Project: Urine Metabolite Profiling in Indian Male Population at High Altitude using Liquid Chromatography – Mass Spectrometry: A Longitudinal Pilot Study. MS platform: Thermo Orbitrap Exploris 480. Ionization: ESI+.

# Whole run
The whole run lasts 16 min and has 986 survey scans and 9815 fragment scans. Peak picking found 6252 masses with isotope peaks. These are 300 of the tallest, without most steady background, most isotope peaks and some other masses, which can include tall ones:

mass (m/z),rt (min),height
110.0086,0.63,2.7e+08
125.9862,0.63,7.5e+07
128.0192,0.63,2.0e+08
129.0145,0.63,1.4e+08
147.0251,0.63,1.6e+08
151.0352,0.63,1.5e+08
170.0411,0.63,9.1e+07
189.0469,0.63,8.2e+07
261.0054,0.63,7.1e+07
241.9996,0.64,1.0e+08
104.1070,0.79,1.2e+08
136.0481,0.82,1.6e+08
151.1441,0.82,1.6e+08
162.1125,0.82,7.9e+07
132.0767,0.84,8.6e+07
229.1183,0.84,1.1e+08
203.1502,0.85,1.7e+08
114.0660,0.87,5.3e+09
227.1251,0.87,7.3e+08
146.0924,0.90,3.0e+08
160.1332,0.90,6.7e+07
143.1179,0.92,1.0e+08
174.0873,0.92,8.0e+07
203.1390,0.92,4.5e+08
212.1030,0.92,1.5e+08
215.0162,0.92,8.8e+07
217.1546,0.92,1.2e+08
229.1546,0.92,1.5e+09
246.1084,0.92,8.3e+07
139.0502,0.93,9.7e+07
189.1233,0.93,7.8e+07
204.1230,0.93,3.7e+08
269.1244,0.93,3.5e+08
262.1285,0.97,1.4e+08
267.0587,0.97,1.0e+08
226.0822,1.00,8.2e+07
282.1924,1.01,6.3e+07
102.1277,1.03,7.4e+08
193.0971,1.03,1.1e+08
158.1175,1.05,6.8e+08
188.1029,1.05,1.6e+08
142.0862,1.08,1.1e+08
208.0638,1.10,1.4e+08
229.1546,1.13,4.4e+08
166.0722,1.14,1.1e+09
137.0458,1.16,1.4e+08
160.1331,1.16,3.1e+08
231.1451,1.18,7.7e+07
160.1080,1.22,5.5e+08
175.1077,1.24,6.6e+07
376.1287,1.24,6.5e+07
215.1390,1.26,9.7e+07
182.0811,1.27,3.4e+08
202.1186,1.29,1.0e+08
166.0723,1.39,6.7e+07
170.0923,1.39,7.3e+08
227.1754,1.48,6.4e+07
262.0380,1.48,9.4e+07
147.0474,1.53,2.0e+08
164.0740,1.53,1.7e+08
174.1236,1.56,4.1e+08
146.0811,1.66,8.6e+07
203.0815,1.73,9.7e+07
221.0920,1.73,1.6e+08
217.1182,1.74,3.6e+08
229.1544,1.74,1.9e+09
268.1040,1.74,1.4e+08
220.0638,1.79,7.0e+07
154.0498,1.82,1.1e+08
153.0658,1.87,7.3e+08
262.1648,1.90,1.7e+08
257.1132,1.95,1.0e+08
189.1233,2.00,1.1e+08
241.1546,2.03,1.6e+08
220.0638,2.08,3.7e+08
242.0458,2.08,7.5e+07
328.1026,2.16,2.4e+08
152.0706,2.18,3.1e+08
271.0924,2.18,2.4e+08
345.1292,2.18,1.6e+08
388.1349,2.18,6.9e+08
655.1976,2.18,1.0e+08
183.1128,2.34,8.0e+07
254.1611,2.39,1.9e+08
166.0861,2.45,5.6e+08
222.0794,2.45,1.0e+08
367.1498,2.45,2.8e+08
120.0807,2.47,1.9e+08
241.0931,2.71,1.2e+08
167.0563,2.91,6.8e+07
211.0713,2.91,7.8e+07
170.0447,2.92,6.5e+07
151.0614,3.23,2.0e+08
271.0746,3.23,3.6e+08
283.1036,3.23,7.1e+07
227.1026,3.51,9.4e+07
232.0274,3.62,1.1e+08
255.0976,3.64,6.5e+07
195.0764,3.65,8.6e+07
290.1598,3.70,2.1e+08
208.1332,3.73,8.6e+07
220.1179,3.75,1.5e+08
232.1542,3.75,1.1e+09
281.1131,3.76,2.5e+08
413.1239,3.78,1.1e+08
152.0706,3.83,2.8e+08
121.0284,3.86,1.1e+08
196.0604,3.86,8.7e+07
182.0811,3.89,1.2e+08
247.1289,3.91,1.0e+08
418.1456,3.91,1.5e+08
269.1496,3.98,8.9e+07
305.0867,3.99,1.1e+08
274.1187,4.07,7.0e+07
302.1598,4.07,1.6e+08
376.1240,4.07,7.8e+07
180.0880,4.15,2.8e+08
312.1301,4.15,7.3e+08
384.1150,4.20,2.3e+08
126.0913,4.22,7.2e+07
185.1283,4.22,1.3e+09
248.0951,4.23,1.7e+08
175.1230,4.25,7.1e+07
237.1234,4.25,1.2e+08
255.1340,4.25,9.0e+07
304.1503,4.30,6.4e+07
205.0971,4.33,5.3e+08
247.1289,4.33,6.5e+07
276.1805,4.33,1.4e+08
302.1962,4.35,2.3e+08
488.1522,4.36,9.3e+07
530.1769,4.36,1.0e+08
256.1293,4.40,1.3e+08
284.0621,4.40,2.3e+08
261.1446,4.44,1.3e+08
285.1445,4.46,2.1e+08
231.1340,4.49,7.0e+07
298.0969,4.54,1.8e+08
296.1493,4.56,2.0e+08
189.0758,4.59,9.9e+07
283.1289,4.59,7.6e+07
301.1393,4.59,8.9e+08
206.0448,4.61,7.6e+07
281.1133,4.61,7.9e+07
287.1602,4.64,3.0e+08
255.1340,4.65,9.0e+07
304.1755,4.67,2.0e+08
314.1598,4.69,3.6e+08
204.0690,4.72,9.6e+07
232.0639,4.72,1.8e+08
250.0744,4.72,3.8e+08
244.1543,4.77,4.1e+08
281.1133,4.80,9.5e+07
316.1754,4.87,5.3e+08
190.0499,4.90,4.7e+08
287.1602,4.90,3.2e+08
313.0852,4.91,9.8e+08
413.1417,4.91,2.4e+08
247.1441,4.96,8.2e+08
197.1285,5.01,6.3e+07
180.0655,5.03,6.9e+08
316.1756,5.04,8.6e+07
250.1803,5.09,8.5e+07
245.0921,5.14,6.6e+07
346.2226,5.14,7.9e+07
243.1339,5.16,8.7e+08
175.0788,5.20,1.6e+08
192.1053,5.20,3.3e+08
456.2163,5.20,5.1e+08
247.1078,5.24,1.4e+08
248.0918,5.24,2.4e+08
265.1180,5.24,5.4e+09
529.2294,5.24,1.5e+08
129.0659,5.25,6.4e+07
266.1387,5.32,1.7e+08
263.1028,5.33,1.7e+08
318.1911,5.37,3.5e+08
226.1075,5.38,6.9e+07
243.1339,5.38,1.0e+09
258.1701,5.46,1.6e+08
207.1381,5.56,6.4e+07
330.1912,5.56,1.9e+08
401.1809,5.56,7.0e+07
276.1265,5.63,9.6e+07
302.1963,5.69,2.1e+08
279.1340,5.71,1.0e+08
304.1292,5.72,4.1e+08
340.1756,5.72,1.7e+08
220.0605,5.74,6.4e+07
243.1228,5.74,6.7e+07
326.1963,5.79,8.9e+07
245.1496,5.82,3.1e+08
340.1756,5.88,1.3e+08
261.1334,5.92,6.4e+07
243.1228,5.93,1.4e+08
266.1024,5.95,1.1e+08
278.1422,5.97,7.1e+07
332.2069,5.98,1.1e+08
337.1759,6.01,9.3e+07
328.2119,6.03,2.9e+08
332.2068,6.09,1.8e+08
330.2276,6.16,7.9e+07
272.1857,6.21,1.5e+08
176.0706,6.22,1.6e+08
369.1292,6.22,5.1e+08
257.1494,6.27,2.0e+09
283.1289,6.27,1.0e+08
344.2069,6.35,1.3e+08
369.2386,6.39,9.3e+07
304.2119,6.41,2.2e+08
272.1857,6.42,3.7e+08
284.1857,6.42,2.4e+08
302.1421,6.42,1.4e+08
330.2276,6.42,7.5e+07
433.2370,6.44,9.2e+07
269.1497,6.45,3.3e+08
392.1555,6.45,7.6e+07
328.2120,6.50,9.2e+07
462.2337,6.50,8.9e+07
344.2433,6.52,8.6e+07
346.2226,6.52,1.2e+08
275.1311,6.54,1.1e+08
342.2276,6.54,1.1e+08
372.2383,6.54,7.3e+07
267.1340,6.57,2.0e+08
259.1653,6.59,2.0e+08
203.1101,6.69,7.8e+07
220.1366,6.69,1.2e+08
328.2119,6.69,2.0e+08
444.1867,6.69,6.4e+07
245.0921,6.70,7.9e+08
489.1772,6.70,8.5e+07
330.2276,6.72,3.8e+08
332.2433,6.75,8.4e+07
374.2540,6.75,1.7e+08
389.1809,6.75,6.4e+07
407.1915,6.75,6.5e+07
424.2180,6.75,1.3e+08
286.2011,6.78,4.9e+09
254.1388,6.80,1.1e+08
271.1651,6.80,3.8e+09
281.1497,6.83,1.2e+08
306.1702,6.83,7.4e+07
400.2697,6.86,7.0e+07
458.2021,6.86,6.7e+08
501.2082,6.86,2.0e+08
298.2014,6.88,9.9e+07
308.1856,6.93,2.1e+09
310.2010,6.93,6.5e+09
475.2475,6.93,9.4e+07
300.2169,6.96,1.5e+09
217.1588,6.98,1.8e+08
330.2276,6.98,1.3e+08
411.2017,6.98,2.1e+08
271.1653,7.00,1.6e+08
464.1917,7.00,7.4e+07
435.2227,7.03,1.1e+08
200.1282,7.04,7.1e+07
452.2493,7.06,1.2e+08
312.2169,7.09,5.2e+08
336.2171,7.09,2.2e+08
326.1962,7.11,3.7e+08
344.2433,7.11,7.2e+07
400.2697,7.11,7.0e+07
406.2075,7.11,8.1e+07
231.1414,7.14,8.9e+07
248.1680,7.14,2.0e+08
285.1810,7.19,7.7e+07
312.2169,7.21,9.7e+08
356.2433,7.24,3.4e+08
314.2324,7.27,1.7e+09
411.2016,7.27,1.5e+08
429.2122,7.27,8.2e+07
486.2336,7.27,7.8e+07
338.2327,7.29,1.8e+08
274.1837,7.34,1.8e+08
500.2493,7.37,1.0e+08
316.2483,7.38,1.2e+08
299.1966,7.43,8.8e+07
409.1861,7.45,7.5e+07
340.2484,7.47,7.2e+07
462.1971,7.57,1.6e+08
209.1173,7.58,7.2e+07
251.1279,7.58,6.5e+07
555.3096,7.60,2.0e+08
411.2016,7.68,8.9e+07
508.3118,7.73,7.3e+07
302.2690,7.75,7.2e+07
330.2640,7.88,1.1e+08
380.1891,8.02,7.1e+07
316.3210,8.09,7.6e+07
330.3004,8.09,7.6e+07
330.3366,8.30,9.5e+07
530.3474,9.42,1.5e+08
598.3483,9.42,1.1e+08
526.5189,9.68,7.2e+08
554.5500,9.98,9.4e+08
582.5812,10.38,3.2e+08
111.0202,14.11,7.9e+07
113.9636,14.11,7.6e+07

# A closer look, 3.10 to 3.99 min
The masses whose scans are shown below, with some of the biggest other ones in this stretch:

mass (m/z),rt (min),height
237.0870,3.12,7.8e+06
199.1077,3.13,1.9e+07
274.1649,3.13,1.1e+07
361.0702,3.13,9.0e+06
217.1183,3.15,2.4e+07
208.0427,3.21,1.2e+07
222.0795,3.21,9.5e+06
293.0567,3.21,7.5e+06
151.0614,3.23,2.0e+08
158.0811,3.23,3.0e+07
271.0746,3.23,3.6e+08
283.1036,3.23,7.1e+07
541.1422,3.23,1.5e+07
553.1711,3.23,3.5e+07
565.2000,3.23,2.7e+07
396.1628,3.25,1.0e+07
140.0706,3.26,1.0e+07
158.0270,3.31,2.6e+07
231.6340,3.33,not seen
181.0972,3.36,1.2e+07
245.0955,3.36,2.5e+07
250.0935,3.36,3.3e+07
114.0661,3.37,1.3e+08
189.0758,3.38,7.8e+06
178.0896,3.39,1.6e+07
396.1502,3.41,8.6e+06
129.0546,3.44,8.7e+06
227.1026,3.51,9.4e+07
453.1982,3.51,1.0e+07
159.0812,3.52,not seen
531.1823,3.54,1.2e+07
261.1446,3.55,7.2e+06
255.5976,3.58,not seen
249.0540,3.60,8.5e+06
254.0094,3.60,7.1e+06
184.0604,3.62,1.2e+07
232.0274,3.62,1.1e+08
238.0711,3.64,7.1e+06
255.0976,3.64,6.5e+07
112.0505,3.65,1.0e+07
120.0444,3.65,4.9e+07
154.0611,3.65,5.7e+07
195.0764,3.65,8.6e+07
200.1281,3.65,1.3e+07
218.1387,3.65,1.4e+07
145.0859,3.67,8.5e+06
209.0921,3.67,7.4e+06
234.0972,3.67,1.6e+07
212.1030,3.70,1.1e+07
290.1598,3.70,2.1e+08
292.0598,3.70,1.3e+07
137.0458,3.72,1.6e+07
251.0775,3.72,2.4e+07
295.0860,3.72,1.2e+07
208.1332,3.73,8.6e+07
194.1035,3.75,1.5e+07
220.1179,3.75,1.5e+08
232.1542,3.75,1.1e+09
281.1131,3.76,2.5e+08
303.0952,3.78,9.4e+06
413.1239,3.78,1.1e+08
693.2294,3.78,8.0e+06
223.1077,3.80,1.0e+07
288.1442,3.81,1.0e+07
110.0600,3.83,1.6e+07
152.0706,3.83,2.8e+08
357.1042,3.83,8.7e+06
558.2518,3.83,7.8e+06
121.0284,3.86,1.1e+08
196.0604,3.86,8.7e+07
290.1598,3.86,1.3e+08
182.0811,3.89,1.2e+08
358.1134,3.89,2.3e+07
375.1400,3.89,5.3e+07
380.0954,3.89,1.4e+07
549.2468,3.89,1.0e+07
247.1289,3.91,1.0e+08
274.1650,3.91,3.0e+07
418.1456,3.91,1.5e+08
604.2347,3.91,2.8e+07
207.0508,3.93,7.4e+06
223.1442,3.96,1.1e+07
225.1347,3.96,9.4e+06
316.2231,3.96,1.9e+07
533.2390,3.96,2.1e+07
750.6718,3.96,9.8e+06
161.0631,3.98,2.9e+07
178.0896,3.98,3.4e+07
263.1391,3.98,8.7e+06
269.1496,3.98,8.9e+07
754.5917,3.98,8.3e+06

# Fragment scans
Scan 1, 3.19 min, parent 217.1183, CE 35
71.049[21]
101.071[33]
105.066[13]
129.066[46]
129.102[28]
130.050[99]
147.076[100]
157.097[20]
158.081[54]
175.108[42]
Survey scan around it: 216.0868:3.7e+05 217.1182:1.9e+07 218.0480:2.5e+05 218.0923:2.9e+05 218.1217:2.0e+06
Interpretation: C9H17N2O4+; most likely C9H16N2O4 as [M+H]+. No structure assigned. (p = 1.00).
Peaks: 175.108 C7H15N2O3+ | 158.081 C7H12NO3+ | 157.097 C7H13N2O2+ | 147.076 C5H11N2O3+ | 130.050 C5H8NO3+ | 129.102 C6H13N2O+ | 129.066 C5H9N2O2+ | 105.066 C3H9N2O2+ | 101.071 C4H9N2O+ | 71.049 C4H7O+

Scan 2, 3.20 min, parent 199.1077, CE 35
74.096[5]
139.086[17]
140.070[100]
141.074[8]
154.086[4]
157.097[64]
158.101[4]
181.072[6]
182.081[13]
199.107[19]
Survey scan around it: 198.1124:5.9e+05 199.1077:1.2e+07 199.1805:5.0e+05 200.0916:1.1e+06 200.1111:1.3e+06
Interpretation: C9H15N2O3+; most likely C9H14N2O3 as [M+H]+. No structure assigned. (p = 0.86).
Peaks: 199.107 C9H15N2O3+ (precursor) | 182.081 C9H12NO3+ | 157.097 C7H13N2O2+ | 154.086 C8H12NO2+ | 140.070 C7H10NO2+ | 139.086 C7H11N2O+ | 74.096 C4H12N+

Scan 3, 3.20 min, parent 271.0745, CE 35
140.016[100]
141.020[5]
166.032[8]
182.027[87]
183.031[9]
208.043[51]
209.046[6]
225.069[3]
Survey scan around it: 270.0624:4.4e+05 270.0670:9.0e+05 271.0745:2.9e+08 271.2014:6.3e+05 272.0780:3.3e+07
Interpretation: The ion is C11H15N2O4S+. (p = 1.00).
Peaks: 208.043 C10H10NO2S+ | 182.027 C8H8NO2S+ | 166.032 C8H8NOS+ | 140.016 C6H6NOS+

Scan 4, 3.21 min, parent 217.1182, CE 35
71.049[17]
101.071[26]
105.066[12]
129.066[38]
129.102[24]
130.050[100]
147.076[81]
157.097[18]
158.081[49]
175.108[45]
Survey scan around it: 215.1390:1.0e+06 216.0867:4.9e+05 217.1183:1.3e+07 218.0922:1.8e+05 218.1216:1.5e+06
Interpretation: C9H17N2O4+; most likely C9H16N2O4 as [M+H]+. No structure assigned. (p = 1.00).
Peaks: 175.108 C7H15N2O3+ | 158.081 C7H12NO3+ | 157.097 C7H13N2O2+ | 147.076 C5H11N2O3+ | 130.050 C5H8NO3+ | 129.102 C6H13N2O+ | 129.066 C5H9N2O2+ | 105.066 C3H9N2O2+ | 101.071 C4H9N2O+ | 71.049 C4H7O+

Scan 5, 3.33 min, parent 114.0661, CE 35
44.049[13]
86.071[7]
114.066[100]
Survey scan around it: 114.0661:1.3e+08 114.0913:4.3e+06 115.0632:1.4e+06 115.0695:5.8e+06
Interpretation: Likely Creatinine, CN1CC(=O)NC1=N (C4H7N3O, [M+H]+). (p = 0.85).
Peaks: 114.066 C4H8N3O+ (precursor) | 86.071 C3H8N3+ | 44.049 C2H6N+
Possible structures for C4H7N3O [M+H]+ (probability): Creatinine, CN1CC(=O)NC1=N, p=0.85 | not listed, p=0.15

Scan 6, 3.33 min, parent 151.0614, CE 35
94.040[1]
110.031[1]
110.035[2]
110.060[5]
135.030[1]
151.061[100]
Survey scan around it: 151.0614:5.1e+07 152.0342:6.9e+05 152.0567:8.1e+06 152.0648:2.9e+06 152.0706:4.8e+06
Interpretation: The ion is C6H7N4O+.

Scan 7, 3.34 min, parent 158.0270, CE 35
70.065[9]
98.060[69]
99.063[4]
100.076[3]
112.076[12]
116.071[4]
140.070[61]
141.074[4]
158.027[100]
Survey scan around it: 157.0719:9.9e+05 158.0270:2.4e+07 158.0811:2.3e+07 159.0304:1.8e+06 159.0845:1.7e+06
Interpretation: Tentative composition C6H8NO2S+. (p = 0.66).
Peaks: 158.027 C6H8NO2S+ (precursor) | 98.060 C5H8NO+ | 70.065 C4H8N+
Possible structures for C6H7NO2S [M+H]+ (probability): Cc1ncsc1CC(=O)O, p=0.21 | not listed, p=0.79

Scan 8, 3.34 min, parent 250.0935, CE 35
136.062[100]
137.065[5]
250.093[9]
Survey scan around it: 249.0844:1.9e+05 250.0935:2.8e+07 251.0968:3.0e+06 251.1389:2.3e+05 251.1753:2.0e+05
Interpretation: The ion is C10H12N5O3+. (p = 0.92).
Peaks: 250.093 C10H12N5O3+ (precursor) | 136.062 C5H6N5+

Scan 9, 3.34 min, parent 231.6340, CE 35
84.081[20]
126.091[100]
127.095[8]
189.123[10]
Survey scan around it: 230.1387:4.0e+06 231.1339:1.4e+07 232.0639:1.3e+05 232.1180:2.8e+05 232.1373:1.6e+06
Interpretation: No confident match or formula.

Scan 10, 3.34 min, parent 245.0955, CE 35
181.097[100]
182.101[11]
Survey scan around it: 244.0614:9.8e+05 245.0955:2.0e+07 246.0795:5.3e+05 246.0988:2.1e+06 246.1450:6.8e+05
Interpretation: [M+H]+ of C10H16N2O3S; a weak lead is Cyclo(L-Pro-OMet), C[S+]([O-])CCC1NC(=O)C2CCCN2C1=O or something close to it. (p = 0.63). Likely class: Carboxylic acids and derivatives.
Peaks: 181.097 C9H13N2O2+

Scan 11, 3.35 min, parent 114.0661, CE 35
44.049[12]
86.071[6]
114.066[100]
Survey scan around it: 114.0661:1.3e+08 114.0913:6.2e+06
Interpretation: Likely Creatinine, CN1CC(=O)NC1=N (C4H7N3O, [M+H]+). (p = 0.85).
Peaks: 114.066 C4H8N3O+ (precursor) | 86.071 C3H8N3+ | 44.049 C2H6N+
Possible structures for C4H7N3O [M+H]+ (probability): Creatinine, CN1CC(=O)NC1=N, p=0.85 | not listed, p=0.15

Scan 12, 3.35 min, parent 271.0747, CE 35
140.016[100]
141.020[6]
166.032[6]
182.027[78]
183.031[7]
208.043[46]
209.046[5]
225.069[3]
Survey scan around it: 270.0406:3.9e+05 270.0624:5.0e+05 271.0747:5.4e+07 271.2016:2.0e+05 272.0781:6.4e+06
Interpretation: Likely 3-(Cystein-S-yl)paracetamol, CC(=O)Nc1ccc(O)c(SCC(N)C(=O)O)c1 (C11H14N2O4S, [M+H]+). (p = 0.76). Likely class: Carboxylic acids and derivatives.
Peaks: 208.043 C10H10NO2S+ | 182.027 C8H8NO2S+ | 166.032 C8H8NOS+ | 140.016 C6H6NOS+
Possible structures for C11H14N2O4S [M+H]+ (probability): 3-(Cystein-S-yl)paracetamol, CC(=O)Nc1ccc(O)c(SCC(N)C(=O)O)c1, p=0.76 | not listed, p=0.24

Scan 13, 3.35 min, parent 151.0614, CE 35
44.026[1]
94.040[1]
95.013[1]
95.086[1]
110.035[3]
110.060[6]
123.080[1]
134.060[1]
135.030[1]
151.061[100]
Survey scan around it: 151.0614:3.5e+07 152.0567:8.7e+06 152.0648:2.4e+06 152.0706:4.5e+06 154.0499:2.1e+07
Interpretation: Tentative composition C6H7N4O+.

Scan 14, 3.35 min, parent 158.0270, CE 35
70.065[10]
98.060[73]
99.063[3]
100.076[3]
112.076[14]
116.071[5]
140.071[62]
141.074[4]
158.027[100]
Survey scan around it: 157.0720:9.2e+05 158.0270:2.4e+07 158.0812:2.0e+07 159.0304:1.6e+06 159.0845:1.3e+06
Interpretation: Tentative composition C6H8NO2S+. (p = 0.66).
Peaks: 158.027 C6H8NO2S+ (precursor) | 98.060 C5H8NO+ | 70.065 C4H8N+
Possible structures for C6H7NO2S [M+H]+ (probability): Cc1ncsc1CC(=O)O, p=0.21 | not listed, p=0.79

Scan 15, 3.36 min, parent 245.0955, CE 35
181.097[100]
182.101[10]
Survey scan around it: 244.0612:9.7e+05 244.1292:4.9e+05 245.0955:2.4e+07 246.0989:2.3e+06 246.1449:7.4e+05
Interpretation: [M+H]+ of C10H16N2O3S; a weak lead is Cyclo(L-Pro-OMet), C[S+]([O-])CCC1NC(=O)C2CCCN2C1=O or something close to it. (p = 0.62).
Peaks: 181.097 C9H13N2O2+

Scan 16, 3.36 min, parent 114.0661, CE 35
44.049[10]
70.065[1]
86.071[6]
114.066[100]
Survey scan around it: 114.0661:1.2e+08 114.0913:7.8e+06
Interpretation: C4H8N3O+; most likely C4H7N3O as [M+H]+. No structure assigned. (p = 0.78).
Peaks: 114.066 C4H8N3O+ (precursor) | 86.071 C3H8N3+ | 44.049 C2H6N+
Possible structures for C4H7N3O [M+H]+ (probability): Creatinine, CN1CC(=O)NC1=N, p=0.36 | not listed, p=0.64

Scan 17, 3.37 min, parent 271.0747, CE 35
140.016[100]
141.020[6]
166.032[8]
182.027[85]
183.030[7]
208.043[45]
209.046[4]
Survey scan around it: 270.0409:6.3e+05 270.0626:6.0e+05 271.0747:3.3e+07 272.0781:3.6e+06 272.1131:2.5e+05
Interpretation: Likely 3-(Cystein-S-yl)paracetamol, CC(=O)Nc1ccc(O)c(SCC(N)C(=O)O)c1 (C11H14N2O4S, [M+H]+). (p = 0.76). Likely class: Carboxylic acids and derivatives.
Peaks: 208.043 C10H10NO2S+ | 182.027 C8H8NO2S+ | 166.032 C8H8NOS+ | 140.016 C6H6NOS+
Possible structures for C11H14N2O4S [M+H]+ (probability): 3-(Cystein-S-yl)paracetamol, CC(=O)Nc1ccc(O)c(SCC(N)C(=O)O)c1, p=0.76 | not listed, p=0.24

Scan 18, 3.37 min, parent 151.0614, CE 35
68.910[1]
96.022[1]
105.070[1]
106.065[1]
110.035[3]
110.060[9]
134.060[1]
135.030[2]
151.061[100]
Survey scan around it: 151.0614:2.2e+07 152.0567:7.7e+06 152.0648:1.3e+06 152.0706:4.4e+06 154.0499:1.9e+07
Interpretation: Tentative composition C6H7N4O+.

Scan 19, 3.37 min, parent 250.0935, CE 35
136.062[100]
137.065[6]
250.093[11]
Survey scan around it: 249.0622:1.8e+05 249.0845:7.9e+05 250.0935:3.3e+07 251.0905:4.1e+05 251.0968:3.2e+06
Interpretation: The ion is C10H12N5O3+. (p = 0.92).
Peaks: 250.093 C10H12N5O3+ (precursor) | 136.062 C5H6N5+

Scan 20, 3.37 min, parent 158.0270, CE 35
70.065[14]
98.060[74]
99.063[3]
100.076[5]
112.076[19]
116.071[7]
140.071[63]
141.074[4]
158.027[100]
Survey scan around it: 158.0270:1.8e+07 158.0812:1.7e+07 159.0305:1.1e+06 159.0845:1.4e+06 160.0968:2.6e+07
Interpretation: Tentative composition C6H8NO2S+. (p = 0.66) The spectrum may be mixed.
Peaks: 158.027 C6H8NO2S+ (precursor) | 98.060 C5H8NO+ | 70.065 C4H8N+
Possible structures for C6H7NO2S [M+H]+ (probability): Cc1ncsc1CC(=O)O, p=0.21 | not listed, p=0.79

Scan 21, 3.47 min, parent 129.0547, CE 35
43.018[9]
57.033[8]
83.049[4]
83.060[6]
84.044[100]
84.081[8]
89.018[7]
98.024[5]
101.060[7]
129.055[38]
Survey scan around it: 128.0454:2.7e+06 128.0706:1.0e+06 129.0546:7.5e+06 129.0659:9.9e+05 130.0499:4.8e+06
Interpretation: C6H9O3+; most likely C6H8O3 as [M+H]+. No structure assigned. Some main peaks are unassigned, so the spectrum may be mixed.

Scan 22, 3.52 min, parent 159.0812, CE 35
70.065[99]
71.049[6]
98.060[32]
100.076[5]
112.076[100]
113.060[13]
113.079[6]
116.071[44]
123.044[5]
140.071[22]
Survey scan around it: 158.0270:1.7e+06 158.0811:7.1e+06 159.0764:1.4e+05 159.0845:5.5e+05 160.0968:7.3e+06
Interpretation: No annotation.

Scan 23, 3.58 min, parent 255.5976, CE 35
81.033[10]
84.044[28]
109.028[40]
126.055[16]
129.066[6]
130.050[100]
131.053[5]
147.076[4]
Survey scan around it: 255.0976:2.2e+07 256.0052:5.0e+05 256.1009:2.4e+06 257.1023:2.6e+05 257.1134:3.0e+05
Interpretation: No annotation.

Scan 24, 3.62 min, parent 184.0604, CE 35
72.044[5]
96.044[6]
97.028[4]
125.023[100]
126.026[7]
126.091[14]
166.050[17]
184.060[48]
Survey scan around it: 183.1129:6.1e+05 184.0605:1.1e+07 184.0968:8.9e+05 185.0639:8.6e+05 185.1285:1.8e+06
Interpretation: Tentatively 5-(acetamidomethyl)furan-2-carboxylic acid, CC(=O)NCc1ccc(C(=O)O)o1 (C8H9NO4, [M+H]+). (p = 0.53).
Peaks: 184.060 C8H10NO4+ (precursor) | 166.050 C8H8NO3+ | 125.023 C6H5O3+ | 96.044 C5H6NO+ | 72.044 C3H6NO+
Possible structures for C8H9NO4 [M+H]+ (probability): 5-(acetamidomethyl)furan-2-carboxylic acid, CC(=O)NCc1ccc(C(=O)O)o1, p=0.53 | not listed, p=0.47

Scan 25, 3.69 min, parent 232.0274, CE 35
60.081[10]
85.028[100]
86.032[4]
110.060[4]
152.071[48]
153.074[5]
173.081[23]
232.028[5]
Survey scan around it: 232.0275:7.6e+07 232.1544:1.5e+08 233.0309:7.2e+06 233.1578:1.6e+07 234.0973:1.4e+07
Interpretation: Likely Paracetamol sulfate, CC(=O)Nc1ccc(OS(=O)(=O)O)cc1 (C8H9NO5S, [M+H]+). (p = 0.78) The spectrum may be mixed.
Peaks: 232.028 C8H10NO5S+ (precursor) | 152.071 C8H10NO2+ | 110.060 C6H8NO+ | 85.028 C4H5O2+
Possible structures for C8H9NO5S [M+H]+ (probability): Paracetamol sulfate, CC(=O)Nc1ccc(OS(=O)(=O)O)cc1, p=0.78 | not listed, p=0.22

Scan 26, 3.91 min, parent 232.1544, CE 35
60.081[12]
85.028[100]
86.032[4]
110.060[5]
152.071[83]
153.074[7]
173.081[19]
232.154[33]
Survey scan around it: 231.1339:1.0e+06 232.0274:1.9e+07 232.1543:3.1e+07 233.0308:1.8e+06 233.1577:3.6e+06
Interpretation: CAR 4:0, C11H21NO4, [M+H]+; acylcarnitine by its class-specific fragments.
Peaks: 232.154 C11H22NO4+ (precursor) | 173.081 C8H13O4+ | 152.071 C8H10NO2+ | 110.060 C6H8NO+ | 85.028 C4H5O2+ | 60.081 C3H10N+

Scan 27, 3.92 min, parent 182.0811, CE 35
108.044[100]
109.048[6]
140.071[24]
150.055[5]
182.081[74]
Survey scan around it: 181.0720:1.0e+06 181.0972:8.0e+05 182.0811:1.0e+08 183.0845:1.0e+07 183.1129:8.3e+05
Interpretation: The ion is C9H12NO3+. (p = 1.00).
Peaks: 182.081 C9H12NO3+ (precursor) | 150.055 C8H8NO2+ | 140.071 C7H10NO2+ | 108.044 C6H6NO+

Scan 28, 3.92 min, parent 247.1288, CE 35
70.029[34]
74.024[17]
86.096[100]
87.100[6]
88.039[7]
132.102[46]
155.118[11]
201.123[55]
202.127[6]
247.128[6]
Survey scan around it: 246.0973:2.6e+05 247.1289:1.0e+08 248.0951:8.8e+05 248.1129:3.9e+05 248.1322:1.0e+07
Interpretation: C10H19N2O5+; most likely C10H18N2O5 as [M+H]+. No structure assigned. (p = 0.99).
Peaks: 247.128 C10H19N2O5+ (precursor) | 201.123 C9H17N2O3+ | 155.118 C8H15N2O+ | 132.102 C6H14NO2+ | 88.039 C3H6NO2+ | 86.096 C5H12N+ | 74.024 C2H4NO2+ | 70.029 C3H4NO+
Possible structures for C10H18N2O5 [M+H]+ (probability): beta-Aspartylleucine, CC(C)CC(NC(=O)CC(N)C(=O)O)C(=O)O, p=0.43 | Asp-Ile, CCC(C)C(NC(=O)C(N)CC(=O)O)C(=O)O, p=0.03 | not listed, p=0.54

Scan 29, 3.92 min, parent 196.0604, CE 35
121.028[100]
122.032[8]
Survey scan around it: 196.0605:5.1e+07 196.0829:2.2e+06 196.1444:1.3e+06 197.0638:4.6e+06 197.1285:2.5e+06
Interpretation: The ion is C9H10NO4+. (p = 1.00).
Peaks: 121.028 C7H5O2+
Possible structures for C9H9NO4 [M+H]+ (probability): salamidacetic acid, NC(=O)c1ccccc1OCC(=O)O, p=0.12 | 4-Hydroxyhippuric acid, O=C(O)CNC(=O)c1ccc(O)cc1, p=0.10 | Salicyluric acid, O=C(O)CNC(=O)c1ccccc1O, p=0.06 | m-Hydroxyhippuric acid, O=C(O)CNC(=O)c1cccc(O)c1, p=0.04 | not listed, p=0.68

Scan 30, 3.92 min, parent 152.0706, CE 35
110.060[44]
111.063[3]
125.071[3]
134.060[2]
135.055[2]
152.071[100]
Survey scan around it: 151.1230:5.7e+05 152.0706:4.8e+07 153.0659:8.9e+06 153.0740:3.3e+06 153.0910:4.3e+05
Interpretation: The ion is C8H10NO2+. Possibly formed in the source. (p = 1.00).
Peaks: 152.071 C8H10NO2+ (precursor) | 110.060 C6H8NO+

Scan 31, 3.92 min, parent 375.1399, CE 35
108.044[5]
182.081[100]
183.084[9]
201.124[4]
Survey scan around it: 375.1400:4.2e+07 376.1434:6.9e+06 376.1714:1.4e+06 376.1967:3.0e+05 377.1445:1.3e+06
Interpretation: The ion is C15H23N2O9+. (p = 1.00). Likely class: Organooxygen compounds.
Peaks: 182.081 C9H12NO3+ | 108.044 C6H6NO+

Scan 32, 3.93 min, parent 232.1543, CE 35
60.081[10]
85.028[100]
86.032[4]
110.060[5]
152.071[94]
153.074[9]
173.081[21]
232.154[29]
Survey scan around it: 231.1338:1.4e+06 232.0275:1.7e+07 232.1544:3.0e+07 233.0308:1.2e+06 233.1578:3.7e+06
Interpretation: [M+H]+ of CAR 4:0, C11H21NO4 (rule-based lipid annotation).
Peaks: 232.154 C11H22NO4+ (precursor) | 173.081 C8H13O4+ | 152.071 C8H10NO2+ | 110.060 C6H8NO+ | 85.028 C4H5O2+ | 60.081 C3H10N+

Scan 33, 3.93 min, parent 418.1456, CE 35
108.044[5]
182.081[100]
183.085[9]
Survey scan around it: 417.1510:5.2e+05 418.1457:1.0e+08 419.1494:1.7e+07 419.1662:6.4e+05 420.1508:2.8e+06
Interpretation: Tentative composition C16H24N3O10+. (p = 0.56).
Peaks: 182.081 C9H12NO3+ | 108.044 C6H6NO+

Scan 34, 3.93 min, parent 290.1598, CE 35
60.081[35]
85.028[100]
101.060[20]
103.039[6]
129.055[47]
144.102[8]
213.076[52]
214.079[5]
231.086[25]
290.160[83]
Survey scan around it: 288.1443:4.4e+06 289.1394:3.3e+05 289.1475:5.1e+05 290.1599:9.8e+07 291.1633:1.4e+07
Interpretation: Tentatively the lipid CAR 6:1;O2 (C13H23NO6, [M+H]+). (p = 0.73).
Peaks: 290.160 C13H24NO6+ (precursor) | 231.086 C10H15O6+ | 213.076 C10H13O5+ | 144.102 C7H14NO2+ | 129.055 C6H9O3+ | 103.039 C4H7O3+ | 101.060 C5H9O2+ | 85.028 C4H5O2+ | 60.081 C3H10N+

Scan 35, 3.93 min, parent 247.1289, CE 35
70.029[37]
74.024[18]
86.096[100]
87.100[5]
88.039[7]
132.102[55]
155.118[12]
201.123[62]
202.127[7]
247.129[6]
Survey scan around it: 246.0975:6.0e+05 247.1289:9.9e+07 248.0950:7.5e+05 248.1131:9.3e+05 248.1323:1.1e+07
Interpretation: C10H19N2O5+; most likely C10H18N2O5 as [M+H]+. No structure assigned. (p = 0.99).
Peaks: 247.129 C10H19N2O5+ (precursor) | 201.123 C9H17N2O3+ | 155.118 C8H15N2O+ | 132.102 C6H14NO2+ | 88.039 C3H6NO2+ | 86.096 C5H12N+ | 74.024 C2H4NO2+ | 70.029 C3H4NO+
Possible structures for C10H18N2O5 [M+H]+ (probability): beta-Aspartylleucine, CC(C)CC(NC(=O)CC(N)C(=O)O)C(=O)O, p=0.43 | Asp-Ile, CCC(C)C(NC(=O)C(N)CC(=O)O)C(=O)O, p=0.03 | not listed, p=0.54

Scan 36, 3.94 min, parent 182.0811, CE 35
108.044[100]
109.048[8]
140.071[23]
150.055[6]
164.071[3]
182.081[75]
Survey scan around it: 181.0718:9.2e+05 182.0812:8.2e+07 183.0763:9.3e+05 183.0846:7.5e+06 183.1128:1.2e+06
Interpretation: Appears at about the same time as scan 33, which has this ion among its fragments, so it may be a piece formed before the scan. Going by this scan only: The ion is C9H12NO3+. (p = 1.00).
Peaks: 182.081 C9H12NO3+ (precursor) | 150.055 C8H8NO2+ | 140.071 C7H10NO2+ | 108.044 C6H6NO+

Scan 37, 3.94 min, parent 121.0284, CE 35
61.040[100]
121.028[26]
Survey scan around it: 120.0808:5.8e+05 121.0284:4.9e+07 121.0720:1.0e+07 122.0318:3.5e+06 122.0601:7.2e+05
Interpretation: Appears at about the same time as scan 29, whose fragments include this mass, so it may be a piece formed before the scan. Without that clue: Tentative composition C7H5O2+. A better scan would help confirm this. Some main peaks are unassigned, so the spectrum may be mixed.

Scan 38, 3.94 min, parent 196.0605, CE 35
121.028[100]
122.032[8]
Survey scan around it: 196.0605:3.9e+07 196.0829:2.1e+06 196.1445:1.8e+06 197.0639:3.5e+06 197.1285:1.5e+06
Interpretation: The ion is C9H10NO4+. (p = 1.00).
Peaks: 121.028 C7H5O2+
Possible structures for C9H9NO4 [M+H]+ (probability): salamidacetic acid, NC(=O)c1ccccc1OCC(=O)O, p=0.12 | 4-Hydroxyhippuric acid, O=C(O)CNC(=O)c1ccc(O)cc1, p=0.10 | Salicyluric acid, O=C(O)CNC(=O)c1ccccc1O, p=0.06 | m-Hydroxyhippuric acid, O=C(O)CNC(=O)c1cccc(O)c1, p=0.04 | not listed, p=0.68

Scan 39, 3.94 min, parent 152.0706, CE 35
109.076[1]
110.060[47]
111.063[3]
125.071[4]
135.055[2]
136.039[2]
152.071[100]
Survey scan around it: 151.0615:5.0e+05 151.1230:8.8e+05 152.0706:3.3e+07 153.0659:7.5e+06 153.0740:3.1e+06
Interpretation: The ion is C8H10NO2+. Possibly formed in the source. (p = 1.00).
Peaks: 152.071 C8H10NO2+ (precursor) | 110.060 C6H8NO+

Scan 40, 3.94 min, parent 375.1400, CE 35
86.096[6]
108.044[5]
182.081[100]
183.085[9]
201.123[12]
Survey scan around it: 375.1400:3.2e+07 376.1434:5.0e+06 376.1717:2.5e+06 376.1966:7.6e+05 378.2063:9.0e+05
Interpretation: The ion is C15H23N2O9+. (p = 0.98). Likely class: Organooxygen compounds.
Peaks: 201.123 C9H17N2O3+ | 182.081 C9H12NO3+ | 108.044 C6H6NO+ | 86.096 C5H12N+

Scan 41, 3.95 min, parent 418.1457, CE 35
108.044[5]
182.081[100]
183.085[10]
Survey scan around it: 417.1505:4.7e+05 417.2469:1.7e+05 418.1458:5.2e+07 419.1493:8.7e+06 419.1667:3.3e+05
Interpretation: Tentative composition C16H24N3O10+. (p = 0.56).
Peaks: 182.081 C9H12NO3+ | 108.044 C6H6NO+

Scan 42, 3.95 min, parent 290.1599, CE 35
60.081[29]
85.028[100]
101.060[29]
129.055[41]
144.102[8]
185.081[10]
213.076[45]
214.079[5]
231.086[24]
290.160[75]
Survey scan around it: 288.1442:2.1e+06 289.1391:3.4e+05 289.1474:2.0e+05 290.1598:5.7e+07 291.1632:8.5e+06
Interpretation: Tentatively the lipid CAR 6:1;O2 (C13H23NO6, [M+H]+). (p = 0.73).
Peaks: 290.160 C13H24NO6+ (precursor) | 231.086 C10H15O6+ | 213.076 C10H13O5+ | 185.081 C9H13O4+ | 144.102 C7H14NO2+ | 129.055 C6H9O3+ | 101.060 C5H9O2+ | 85.028 C4H5O2+ | 60.081 C3H10N+

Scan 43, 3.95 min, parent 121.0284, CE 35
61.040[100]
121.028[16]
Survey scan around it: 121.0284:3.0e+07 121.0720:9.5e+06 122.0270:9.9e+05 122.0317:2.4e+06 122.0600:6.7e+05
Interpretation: Elutes with scan 29, which has this ion among its fragments, so it may be a piece formed before the scan. Going by this scan only: Tentative composition C7H5O2+. A better scan would help confirm this. Some main peaks are unassigned, so the spectrum may be mixed.

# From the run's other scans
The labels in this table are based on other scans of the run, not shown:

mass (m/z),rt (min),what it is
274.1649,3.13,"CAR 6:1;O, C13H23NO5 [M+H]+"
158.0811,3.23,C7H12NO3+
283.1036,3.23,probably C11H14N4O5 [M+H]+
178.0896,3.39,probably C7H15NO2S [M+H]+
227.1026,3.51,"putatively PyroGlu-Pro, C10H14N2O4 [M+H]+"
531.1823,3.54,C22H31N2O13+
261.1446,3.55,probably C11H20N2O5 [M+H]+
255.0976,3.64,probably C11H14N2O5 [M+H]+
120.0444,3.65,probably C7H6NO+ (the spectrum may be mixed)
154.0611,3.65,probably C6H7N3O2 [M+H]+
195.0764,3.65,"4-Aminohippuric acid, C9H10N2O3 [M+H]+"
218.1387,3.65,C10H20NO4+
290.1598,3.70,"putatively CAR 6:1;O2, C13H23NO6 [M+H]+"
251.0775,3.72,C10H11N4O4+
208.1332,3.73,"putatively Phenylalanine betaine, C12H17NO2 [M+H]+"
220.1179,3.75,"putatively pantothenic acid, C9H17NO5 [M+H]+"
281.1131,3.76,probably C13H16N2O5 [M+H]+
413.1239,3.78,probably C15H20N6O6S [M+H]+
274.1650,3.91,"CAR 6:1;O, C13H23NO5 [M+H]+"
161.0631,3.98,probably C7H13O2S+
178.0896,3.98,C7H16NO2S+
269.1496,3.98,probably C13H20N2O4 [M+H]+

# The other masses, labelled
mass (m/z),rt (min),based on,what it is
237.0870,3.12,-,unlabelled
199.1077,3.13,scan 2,probably C9H14N2O3 [M+H]+
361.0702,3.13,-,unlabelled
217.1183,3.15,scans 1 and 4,probably C9H16N2O4 [M+H]+
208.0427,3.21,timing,probably an in-source fragment of the molecule that gives 271.0746 (likely 3-(Cystein-S-yl)paracetamol)
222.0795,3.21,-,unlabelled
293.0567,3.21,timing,probably [M+Na]+ of the molecule that gives 271.0746 (likely 3-(Cystein-S-yl)paracetamol)
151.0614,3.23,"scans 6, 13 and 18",probably C6H7N4O+
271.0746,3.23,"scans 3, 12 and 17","likely 3-(Cystein-S-yl)paracetamol, C11H14N2O4S [M+H]+"
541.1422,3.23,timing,probably [2M+H]+ of the molecule that gives 271.0746 (likely 3-(Cystein-S-yl)paracetamol)
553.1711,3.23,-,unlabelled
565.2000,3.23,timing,probably [2M+H]+ of the molecule that gives 283.1036 (C11H14N4O5)
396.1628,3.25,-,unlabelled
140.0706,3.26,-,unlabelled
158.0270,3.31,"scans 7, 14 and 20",tentatively C6H8NO2S+
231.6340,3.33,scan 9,unlabelled
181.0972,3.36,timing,probably an in-source fragment of the molecule that gives 245.0955 (tentatively Cyclo(L-Pro-OMet) or an isomer)
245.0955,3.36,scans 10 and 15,"tentatively Cyclo(L-Pro-OMet) or an isomer, C10H16N2O3S [M+H]+"
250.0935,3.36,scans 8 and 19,C10H12N5O3+
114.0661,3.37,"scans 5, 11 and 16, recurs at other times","likely Creatinine, C4H7N3O [M+H]+ (perhaps background, or a peak's tail)"
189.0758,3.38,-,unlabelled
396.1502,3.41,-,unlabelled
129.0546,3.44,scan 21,probably C6H8O3 [M+H]+ (the spectrum may be mixed)
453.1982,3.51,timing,probably [2M+H]+ of the molecule that gives 227.1026 (putatively PyroGlu-Pro)
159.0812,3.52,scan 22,unlabelled
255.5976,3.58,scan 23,unlabelled
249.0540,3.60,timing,probably [M+NH4]+ of the molecule that gives 232.0274 (likely Paracetamol sulfate)
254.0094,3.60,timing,probably [M+Na]+ of the molecule that gives 232.0274 (likely Paracetamol sulfate)
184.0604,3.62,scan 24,"tentatively 5-(acetamidomethyl)furan-2-carboxylic acid, C8H9NO4 [M+H]+"
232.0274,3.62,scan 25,"likely Paracetamol sulfate, C8H9NO5S [M+H]+ (the spectrum may be mixed)"
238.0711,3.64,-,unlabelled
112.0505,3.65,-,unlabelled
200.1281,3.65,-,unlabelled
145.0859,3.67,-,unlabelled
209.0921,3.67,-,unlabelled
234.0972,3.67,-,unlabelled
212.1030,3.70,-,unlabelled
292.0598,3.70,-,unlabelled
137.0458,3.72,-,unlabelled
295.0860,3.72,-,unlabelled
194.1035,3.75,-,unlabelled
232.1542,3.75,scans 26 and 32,"CAR 4:0, C11H21NO4 [M+H]+"
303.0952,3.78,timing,probably [M+Na]+ of the molecule that gives 281.1131 (C13H16N2O5)
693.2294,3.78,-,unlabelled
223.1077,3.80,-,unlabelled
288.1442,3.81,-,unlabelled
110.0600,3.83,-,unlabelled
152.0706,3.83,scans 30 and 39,C8H10NO2+
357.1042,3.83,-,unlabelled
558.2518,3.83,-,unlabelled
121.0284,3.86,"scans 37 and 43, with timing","C7H5O2+, probably an in-source fragment of the molecule that gives 196.0604 (C9H10NO4+)"
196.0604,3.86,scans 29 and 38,C9H10NO4+
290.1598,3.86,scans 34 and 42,"tentatively CAR 6:1;O2, C13H23NO6 [M+H]+"
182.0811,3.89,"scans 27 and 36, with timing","C9H12NO3+, probably an in-source fragment of the molecule that gives 418.1456 (tentatively C16H24N3O10+)"
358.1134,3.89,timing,probably [M+H]+ of the molecule that gives 375.1400 (C15H19NO9)
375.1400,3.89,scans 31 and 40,"C15H23N2O9+, which with 358.1134 and 380.0954 fits [M+NH4]+ of C15H19NO9"
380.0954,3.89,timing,probably [M+Na]+ of the molecule that gives 375.1400 (C15H19NO9)
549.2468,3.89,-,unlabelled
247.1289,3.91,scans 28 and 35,probably C10H18N2O5 [M+H]+
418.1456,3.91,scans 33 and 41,tentatively C16H24N3O10+
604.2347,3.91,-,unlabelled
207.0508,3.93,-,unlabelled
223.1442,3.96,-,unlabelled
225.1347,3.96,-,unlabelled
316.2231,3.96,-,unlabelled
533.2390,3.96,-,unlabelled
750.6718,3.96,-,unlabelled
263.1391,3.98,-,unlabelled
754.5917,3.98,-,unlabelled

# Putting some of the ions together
- At 3.23 min, 4 masses probably come from one molecule, likely 3-(Cystein-S-yl)paracetamol (C11H14N2O4S): 271.0746 [M+H]+, 293.0567 [M+Na]+, 541.1422 [2M+H]+ and 208.0427 fragment.
- At 3.23 min, 2 masses probably come from one molecule, C11H14N4O5: 283.1036 [M+H]+ and 565.2000 [2M+H]+.
- At 3.36 min, 2 masses probably come from one molecule, tentatively Cyclo(L-Pro-OMet) or an isomer (C10H16N2O3S): 245.0955 [M+H]+ and 181.0972 fragment.
- At 3.51 min, 2 masses probably come from one molecule, putatively PyroGlu-Pro (C10H14N2O4): 227.1026 [M+H]+ and 453.1982 [2M+H]+.
- At 3.62 min, 3 masses probably come from one molecule, likely Paracetamol sulfate (C8H9NO5S): 232.0274 [M+H]+, 254.0094 [M+Na]+ and 249.0540 [M+NH4]+.
- At 3.76 min, 2 masses probably come from one molecule, C13H16N2O5: 281.1131 [M+H]+ and 303.0952 [M+Na]+.
- At 3.89 min, 3 masses probably come from one molecule, C15H19NO9: 375.1400 [M+NH4]+, 358.1134 [M+H]+ and 380.0954 [M+Na]+.